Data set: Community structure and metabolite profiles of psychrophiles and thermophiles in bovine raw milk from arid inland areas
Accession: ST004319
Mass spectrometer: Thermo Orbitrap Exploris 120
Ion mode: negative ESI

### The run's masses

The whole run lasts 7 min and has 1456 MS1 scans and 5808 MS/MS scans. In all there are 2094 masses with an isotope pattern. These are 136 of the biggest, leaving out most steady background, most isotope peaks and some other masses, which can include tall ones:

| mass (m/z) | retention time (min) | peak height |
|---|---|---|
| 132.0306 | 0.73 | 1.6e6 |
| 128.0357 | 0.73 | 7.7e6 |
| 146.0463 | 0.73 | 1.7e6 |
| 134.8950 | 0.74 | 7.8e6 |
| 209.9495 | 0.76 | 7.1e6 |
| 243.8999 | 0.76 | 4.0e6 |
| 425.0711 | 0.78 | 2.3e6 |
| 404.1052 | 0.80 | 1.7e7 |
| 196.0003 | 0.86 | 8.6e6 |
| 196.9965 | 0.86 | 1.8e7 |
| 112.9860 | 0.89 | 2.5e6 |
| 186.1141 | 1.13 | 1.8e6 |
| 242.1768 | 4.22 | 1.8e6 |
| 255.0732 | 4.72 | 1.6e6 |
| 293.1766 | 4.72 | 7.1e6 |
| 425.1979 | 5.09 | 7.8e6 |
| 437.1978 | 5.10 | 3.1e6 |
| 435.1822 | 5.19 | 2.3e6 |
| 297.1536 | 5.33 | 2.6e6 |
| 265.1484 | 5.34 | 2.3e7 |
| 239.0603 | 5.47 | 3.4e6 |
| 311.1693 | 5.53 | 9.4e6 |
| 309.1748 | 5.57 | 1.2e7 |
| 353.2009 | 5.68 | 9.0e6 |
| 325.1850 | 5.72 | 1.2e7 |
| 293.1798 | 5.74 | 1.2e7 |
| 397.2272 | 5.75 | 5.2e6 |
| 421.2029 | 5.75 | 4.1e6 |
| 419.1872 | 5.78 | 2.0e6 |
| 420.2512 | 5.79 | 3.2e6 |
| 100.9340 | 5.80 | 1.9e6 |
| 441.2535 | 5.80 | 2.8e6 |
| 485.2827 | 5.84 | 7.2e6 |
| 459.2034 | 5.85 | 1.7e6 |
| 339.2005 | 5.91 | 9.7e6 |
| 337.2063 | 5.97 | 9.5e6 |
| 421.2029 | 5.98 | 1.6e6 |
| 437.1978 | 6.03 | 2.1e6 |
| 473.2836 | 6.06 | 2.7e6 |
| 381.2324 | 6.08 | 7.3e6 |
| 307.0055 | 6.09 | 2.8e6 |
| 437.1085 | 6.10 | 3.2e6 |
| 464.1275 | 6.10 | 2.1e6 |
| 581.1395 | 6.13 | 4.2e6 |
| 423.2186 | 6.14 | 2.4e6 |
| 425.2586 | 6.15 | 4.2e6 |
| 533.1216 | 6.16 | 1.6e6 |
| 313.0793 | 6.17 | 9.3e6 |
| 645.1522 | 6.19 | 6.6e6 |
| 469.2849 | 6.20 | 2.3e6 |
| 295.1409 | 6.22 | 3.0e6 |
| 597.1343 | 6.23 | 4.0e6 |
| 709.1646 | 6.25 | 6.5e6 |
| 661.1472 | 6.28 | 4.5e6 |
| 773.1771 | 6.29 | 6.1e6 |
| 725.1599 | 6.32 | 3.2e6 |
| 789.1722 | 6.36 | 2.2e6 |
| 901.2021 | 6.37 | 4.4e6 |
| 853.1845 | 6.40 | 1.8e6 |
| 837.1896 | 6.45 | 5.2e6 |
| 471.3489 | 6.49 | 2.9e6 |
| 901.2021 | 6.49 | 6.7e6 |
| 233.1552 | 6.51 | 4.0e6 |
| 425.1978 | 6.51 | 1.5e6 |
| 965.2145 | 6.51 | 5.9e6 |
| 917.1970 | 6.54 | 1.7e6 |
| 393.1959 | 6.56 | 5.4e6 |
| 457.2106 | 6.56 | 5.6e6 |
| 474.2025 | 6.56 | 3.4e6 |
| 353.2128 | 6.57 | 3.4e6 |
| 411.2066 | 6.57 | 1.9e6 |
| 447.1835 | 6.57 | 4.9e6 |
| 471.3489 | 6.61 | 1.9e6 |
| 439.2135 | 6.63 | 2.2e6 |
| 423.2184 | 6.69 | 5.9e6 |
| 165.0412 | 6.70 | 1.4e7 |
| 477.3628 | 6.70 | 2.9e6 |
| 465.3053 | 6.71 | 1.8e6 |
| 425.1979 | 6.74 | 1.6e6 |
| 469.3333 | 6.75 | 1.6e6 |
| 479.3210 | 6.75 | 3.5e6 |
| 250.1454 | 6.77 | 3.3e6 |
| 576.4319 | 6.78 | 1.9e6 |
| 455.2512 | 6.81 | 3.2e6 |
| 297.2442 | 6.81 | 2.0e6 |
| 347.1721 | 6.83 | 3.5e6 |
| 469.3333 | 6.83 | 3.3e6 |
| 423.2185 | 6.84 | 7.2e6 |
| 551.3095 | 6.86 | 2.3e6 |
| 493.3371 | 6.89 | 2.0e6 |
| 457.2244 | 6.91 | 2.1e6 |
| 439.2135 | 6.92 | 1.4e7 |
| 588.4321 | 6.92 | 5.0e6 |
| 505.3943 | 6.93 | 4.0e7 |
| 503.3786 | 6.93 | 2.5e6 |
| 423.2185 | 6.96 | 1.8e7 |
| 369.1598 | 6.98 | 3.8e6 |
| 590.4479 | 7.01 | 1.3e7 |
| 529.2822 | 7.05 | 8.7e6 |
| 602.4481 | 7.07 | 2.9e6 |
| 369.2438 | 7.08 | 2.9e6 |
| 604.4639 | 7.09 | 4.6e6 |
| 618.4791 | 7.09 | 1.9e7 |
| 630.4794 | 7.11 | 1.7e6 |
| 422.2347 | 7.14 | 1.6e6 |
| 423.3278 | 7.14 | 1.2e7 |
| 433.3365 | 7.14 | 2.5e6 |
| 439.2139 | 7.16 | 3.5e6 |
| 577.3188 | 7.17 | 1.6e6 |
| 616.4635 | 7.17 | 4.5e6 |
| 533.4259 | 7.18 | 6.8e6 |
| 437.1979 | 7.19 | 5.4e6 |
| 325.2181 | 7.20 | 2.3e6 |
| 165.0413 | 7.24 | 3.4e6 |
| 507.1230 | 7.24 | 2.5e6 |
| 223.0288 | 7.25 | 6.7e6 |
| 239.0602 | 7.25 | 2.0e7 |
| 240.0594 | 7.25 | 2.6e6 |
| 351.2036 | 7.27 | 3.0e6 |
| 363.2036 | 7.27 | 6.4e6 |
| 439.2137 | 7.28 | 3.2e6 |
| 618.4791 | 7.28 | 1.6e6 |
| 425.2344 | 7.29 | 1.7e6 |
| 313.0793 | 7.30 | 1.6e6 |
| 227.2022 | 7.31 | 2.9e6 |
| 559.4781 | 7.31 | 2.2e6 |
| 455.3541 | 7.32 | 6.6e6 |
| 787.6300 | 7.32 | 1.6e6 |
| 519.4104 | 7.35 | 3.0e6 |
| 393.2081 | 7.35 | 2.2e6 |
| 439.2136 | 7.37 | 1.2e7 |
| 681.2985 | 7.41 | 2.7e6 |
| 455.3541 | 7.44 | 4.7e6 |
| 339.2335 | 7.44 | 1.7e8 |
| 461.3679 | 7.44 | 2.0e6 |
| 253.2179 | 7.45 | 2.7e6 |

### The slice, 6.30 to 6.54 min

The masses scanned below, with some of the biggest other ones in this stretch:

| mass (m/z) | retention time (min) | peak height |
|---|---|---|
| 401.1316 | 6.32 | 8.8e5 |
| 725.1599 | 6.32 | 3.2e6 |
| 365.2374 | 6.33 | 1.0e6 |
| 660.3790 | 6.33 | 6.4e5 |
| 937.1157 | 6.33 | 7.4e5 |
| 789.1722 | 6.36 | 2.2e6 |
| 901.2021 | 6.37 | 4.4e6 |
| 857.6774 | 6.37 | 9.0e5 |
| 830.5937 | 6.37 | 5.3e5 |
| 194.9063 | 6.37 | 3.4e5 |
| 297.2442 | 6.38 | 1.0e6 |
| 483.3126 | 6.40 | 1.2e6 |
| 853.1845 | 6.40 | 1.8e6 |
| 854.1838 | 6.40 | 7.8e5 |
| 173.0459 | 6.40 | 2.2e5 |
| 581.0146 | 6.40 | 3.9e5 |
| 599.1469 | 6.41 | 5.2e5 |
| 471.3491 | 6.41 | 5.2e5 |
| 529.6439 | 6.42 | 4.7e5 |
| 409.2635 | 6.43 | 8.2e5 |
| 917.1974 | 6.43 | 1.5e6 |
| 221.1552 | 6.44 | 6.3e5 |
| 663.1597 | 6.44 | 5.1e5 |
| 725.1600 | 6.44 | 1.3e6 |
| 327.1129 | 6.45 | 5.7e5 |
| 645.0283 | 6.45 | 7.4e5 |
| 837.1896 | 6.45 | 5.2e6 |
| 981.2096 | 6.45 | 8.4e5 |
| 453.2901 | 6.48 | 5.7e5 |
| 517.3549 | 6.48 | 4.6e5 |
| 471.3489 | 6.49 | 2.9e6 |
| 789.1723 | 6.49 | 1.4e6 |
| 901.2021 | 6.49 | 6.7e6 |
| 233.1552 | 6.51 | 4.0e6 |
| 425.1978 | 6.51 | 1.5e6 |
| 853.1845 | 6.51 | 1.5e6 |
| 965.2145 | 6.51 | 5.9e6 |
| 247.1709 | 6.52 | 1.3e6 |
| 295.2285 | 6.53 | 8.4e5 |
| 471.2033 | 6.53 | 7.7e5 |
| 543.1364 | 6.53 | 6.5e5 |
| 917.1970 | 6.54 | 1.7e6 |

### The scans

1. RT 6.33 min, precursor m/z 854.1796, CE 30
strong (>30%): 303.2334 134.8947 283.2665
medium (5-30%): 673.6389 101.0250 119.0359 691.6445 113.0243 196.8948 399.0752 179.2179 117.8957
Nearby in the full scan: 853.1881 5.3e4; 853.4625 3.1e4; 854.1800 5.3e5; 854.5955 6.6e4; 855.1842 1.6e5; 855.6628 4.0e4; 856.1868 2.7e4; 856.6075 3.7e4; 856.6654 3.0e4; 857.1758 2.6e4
No annotation.

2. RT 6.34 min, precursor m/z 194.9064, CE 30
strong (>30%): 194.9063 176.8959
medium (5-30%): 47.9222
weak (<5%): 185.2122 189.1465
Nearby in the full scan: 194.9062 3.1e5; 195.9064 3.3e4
Likely inorganic or metal-containing ion.

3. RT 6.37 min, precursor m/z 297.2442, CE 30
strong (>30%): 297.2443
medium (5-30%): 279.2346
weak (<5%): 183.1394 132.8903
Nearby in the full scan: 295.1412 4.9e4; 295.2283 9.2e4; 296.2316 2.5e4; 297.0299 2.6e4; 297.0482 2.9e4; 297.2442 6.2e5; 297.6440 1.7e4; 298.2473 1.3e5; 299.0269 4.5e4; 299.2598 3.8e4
C18H33O3-; most likely C18H34O3 as [M-H]-. No structure assigned.
Fragment ions: 297.2443 C18H33O3- precursor; 279.2346 C18H31O2- loss of H2O; 183.1394 C11H19O2- loss of C7H14O

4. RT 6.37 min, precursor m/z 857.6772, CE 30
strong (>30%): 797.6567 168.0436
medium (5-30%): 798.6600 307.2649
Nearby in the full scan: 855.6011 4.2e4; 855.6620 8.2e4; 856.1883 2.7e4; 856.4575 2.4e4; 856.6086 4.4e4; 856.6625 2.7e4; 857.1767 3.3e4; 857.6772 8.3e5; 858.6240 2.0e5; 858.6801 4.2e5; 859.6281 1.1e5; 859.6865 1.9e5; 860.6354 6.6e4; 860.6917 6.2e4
Level 3: SM 42:2;O2 | C47H93N2O6P | [M+HCOO]-.
Fragment ions: 797.6567 C46H90N2O6P- loss of C2H4O2; 307.2649 C20H35O2-; 168.0436 C4H11NO4P-

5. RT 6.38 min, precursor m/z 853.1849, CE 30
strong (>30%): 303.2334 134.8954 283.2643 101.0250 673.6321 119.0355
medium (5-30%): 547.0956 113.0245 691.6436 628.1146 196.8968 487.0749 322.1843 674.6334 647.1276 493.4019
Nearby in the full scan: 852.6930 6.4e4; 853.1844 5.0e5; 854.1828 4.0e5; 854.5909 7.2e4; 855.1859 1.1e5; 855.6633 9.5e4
Unknown.

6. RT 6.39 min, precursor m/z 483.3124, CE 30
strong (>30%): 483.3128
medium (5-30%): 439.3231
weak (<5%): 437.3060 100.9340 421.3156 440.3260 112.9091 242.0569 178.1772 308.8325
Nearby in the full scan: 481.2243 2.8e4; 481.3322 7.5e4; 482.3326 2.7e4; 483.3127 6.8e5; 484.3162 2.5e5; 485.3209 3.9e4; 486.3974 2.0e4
Neutral losses: CO2 to 439.3231, CH2O2 to 437.3060. Ranked ion formulas (unconfirmed): C30H43O5-, score 0.79. Under C30H43O5-: assigned ions: 439.3231 C29H43O3-, 437.3060 C29H41O3-.

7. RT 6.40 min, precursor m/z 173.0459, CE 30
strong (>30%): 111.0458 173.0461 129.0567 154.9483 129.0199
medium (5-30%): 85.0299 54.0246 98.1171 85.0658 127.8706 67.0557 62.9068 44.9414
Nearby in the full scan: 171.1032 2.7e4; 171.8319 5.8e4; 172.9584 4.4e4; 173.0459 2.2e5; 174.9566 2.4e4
C7H9O5-; most likely C7H10O5 as [M-H]-. No structure assigned.
Candidates for C7H10O5 [M-H]-, with the chance of each: 2-Oxoheptanedioic acid, O=C(O)CCCCC(=O)C(=O)O (30%); C=C(C(=O)O)C(O)CCC(=O)O (in silico) (5%); 2-(2-oxoethyl)pentanedioic acid, O=CCC(CCC(=O)O)C(=O)O (4%); O=C(O)CCC1OC(=O)CC1O (in silico) (3%); something else (58%)
Fragment ions: 173.0461 C7H9O5- precursor; 129.0567 C6H9O3- loss of CO2; 129.0199 C5H5O4- loss of C2H4O; 111.0458 C6H7O2- loss of CH2O3; 85.0658 C5H9O- loss of C2O4; 85.0299 C4H5O2- loss of C3H4O3; 67.0557 C5H7- loss of C2H2O5

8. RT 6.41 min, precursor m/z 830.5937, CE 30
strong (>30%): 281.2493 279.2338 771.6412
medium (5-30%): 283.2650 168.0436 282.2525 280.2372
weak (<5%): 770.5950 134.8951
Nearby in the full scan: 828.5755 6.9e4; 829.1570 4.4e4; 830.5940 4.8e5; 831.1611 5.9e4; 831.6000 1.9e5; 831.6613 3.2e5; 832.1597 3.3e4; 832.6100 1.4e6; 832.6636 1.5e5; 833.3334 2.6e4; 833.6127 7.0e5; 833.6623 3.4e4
C45H85NO10P-; most likely C44H84NO8P as [M+HCOO]-. No structure assigned.
Fragment ions: 283.2650 C18H35O2-; 281.2493 C18H33O2-; 279.2338 C18H31O2-; 168.0436 C4H11NO4P-

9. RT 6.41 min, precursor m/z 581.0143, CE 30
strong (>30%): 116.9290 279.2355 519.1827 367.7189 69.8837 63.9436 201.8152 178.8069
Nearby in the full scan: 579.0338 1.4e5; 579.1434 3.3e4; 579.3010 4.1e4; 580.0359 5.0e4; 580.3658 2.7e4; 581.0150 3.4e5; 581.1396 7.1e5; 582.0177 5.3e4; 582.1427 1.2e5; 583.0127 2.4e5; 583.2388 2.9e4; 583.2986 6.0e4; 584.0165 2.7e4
Likely inorganic or metal-containing ion. The spectrum may be mixed.

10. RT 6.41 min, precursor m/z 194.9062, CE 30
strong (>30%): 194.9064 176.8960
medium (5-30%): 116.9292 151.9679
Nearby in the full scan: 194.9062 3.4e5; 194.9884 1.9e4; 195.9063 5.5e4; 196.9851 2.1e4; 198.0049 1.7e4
Likely inorganic or metal-containing ion. A better scan would help confirm this.

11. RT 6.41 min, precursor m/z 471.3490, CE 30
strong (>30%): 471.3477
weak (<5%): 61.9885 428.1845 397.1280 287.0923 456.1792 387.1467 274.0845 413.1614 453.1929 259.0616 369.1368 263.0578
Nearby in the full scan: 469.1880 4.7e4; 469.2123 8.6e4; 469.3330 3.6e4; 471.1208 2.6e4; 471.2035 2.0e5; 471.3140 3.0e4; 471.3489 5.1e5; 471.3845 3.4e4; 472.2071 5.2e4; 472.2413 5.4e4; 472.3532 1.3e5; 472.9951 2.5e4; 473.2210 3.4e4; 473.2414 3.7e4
The ion is C30H47O4-. A better scan would help confirm this.

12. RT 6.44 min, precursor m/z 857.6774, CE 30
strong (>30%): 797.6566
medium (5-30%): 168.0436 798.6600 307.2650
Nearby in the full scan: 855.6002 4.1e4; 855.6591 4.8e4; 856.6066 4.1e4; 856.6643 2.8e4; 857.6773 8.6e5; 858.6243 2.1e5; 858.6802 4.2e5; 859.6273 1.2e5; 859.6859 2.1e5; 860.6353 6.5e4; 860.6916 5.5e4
Lipid: SM 42:2;O2 (C47H93N2O6P, [M+HCOO]-). Only the total of carbons and double bonds is known.
Fragment ions: 797.6566 C46H90N2O6P- loss of C2H4O2; 307.2650 C20H35O2-; 168.0436 C4H11NO4P-

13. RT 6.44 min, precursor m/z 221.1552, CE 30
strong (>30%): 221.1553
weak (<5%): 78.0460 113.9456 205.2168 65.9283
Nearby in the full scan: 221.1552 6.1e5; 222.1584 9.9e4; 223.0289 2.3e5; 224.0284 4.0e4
Ion formula probably C14H21O2-.

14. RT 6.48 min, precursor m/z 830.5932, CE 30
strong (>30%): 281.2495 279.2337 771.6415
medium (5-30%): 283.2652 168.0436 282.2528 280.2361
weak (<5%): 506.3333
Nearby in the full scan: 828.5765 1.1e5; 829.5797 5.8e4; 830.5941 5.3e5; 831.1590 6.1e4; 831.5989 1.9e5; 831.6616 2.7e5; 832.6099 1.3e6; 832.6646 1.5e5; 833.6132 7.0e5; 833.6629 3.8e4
C45H85NO10P-; most likely C44H84NO8P as [M+HCOO]-. No structure assigned.
Fragment ions: 283.2652 C18H35O2-; 281.2495 C18H33O2-; 279.2337 C18H31O2-; 168.0436 C4H11NO4P-

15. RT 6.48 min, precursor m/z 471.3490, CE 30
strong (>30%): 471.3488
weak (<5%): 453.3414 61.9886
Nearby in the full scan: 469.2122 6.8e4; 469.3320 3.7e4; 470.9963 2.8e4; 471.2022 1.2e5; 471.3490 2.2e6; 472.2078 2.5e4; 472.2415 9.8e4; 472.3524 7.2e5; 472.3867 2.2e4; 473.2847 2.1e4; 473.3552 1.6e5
The ion is C30H47O4-. A better scan would help confirm this.

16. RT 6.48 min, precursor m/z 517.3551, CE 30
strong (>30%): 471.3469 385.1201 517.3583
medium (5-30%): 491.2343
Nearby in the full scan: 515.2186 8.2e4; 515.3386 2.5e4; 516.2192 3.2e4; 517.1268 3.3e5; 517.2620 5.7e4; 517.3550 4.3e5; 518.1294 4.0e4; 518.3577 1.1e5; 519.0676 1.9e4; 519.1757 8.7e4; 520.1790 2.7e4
The ion is C31H49O6-.
Fragment ions: 517.3583 C31H49O6- precursor; 471.3469 C30H47O4- loss of CH2O2

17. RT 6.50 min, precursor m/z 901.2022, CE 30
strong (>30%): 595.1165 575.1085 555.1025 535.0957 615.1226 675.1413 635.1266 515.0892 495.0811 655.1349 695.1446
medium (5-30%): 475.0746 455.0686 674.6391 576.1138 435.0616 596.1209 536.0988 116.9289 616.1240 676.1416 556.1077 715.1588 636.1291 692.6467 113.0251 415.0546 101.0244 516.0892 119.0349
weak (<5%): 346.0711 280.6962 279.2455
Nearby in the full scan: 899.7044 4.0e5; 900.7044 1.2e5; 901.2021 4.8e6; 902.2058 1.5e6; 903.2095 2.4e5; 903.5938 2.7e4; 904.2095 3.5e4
No annotation.

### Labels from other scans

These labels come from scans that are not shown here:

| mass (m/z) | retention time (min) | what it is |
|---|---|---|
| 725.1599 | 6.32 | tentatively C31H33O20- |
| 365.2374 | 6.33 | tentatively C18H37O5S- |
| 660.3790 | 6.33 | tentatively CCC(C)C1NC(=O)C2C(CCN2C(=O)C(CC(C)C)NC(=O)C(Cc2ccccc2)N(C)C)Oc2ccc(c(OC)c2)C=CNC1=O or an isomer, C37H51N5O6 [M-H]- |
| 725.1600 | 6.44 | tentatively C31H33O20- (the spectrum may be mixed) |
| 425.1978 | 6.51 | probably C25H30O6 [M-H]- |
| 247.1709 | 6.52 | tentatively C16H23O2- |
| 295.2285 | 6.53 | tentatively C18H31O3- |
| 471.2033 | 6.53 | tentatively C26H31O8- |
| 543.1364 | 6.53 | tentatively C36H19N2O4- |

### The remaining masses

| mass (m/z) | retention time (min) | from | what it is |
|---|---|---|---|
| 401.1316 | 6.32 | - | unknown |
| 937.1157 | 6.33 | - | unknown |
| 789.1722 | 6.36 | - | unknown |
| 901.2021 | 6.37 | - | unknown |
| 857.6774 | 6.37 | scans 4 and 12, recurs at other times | SM 42:2;O2, C47H93N2O6P [M+HCOO]- (perhaps background, or a peak's tail) |
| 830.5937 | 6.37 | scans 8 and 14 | probably C44H84NO8P [M+HCOO]- |
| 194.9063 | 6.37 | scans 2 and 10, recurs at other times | probably an inorganic or metal-containing ion (perhaps background, or a peak's tail) |
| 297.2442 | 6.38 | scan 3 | probably C18H34O3 [M-H]- |
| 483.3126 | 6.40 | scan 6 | unknown |
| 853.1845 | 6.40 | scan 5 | unknown |
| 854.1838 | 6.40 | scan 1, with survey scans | probably an isotope peak of 853.1845 |
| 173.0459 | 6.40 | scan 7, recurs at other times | probably C7H10O5 [M-H]- (perhaps background, or a peak's tail) |
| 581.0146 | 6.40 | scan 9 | probably an inorganic or metal-containing ion |
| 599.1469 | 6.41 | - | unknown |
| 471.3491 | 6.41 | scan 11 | probably C30H47O4- |
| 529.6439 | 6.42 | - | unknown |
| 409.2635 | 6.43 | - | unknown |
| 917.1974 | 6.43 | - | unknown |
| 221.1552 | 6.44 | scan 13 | tentatively C14H21O2- |
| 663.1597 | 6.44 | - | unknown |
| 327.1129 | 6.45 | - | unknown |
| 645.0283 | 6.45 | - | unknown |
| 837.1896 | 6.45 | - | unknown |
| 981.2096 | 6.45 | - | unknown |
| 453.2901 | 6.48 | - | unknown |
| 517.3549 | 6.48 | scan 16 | C31H49O6- |
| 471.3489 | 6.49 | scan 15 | probably C30H47O4- |
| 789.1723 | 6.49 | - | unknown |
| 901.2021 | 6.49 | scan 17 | unknown |
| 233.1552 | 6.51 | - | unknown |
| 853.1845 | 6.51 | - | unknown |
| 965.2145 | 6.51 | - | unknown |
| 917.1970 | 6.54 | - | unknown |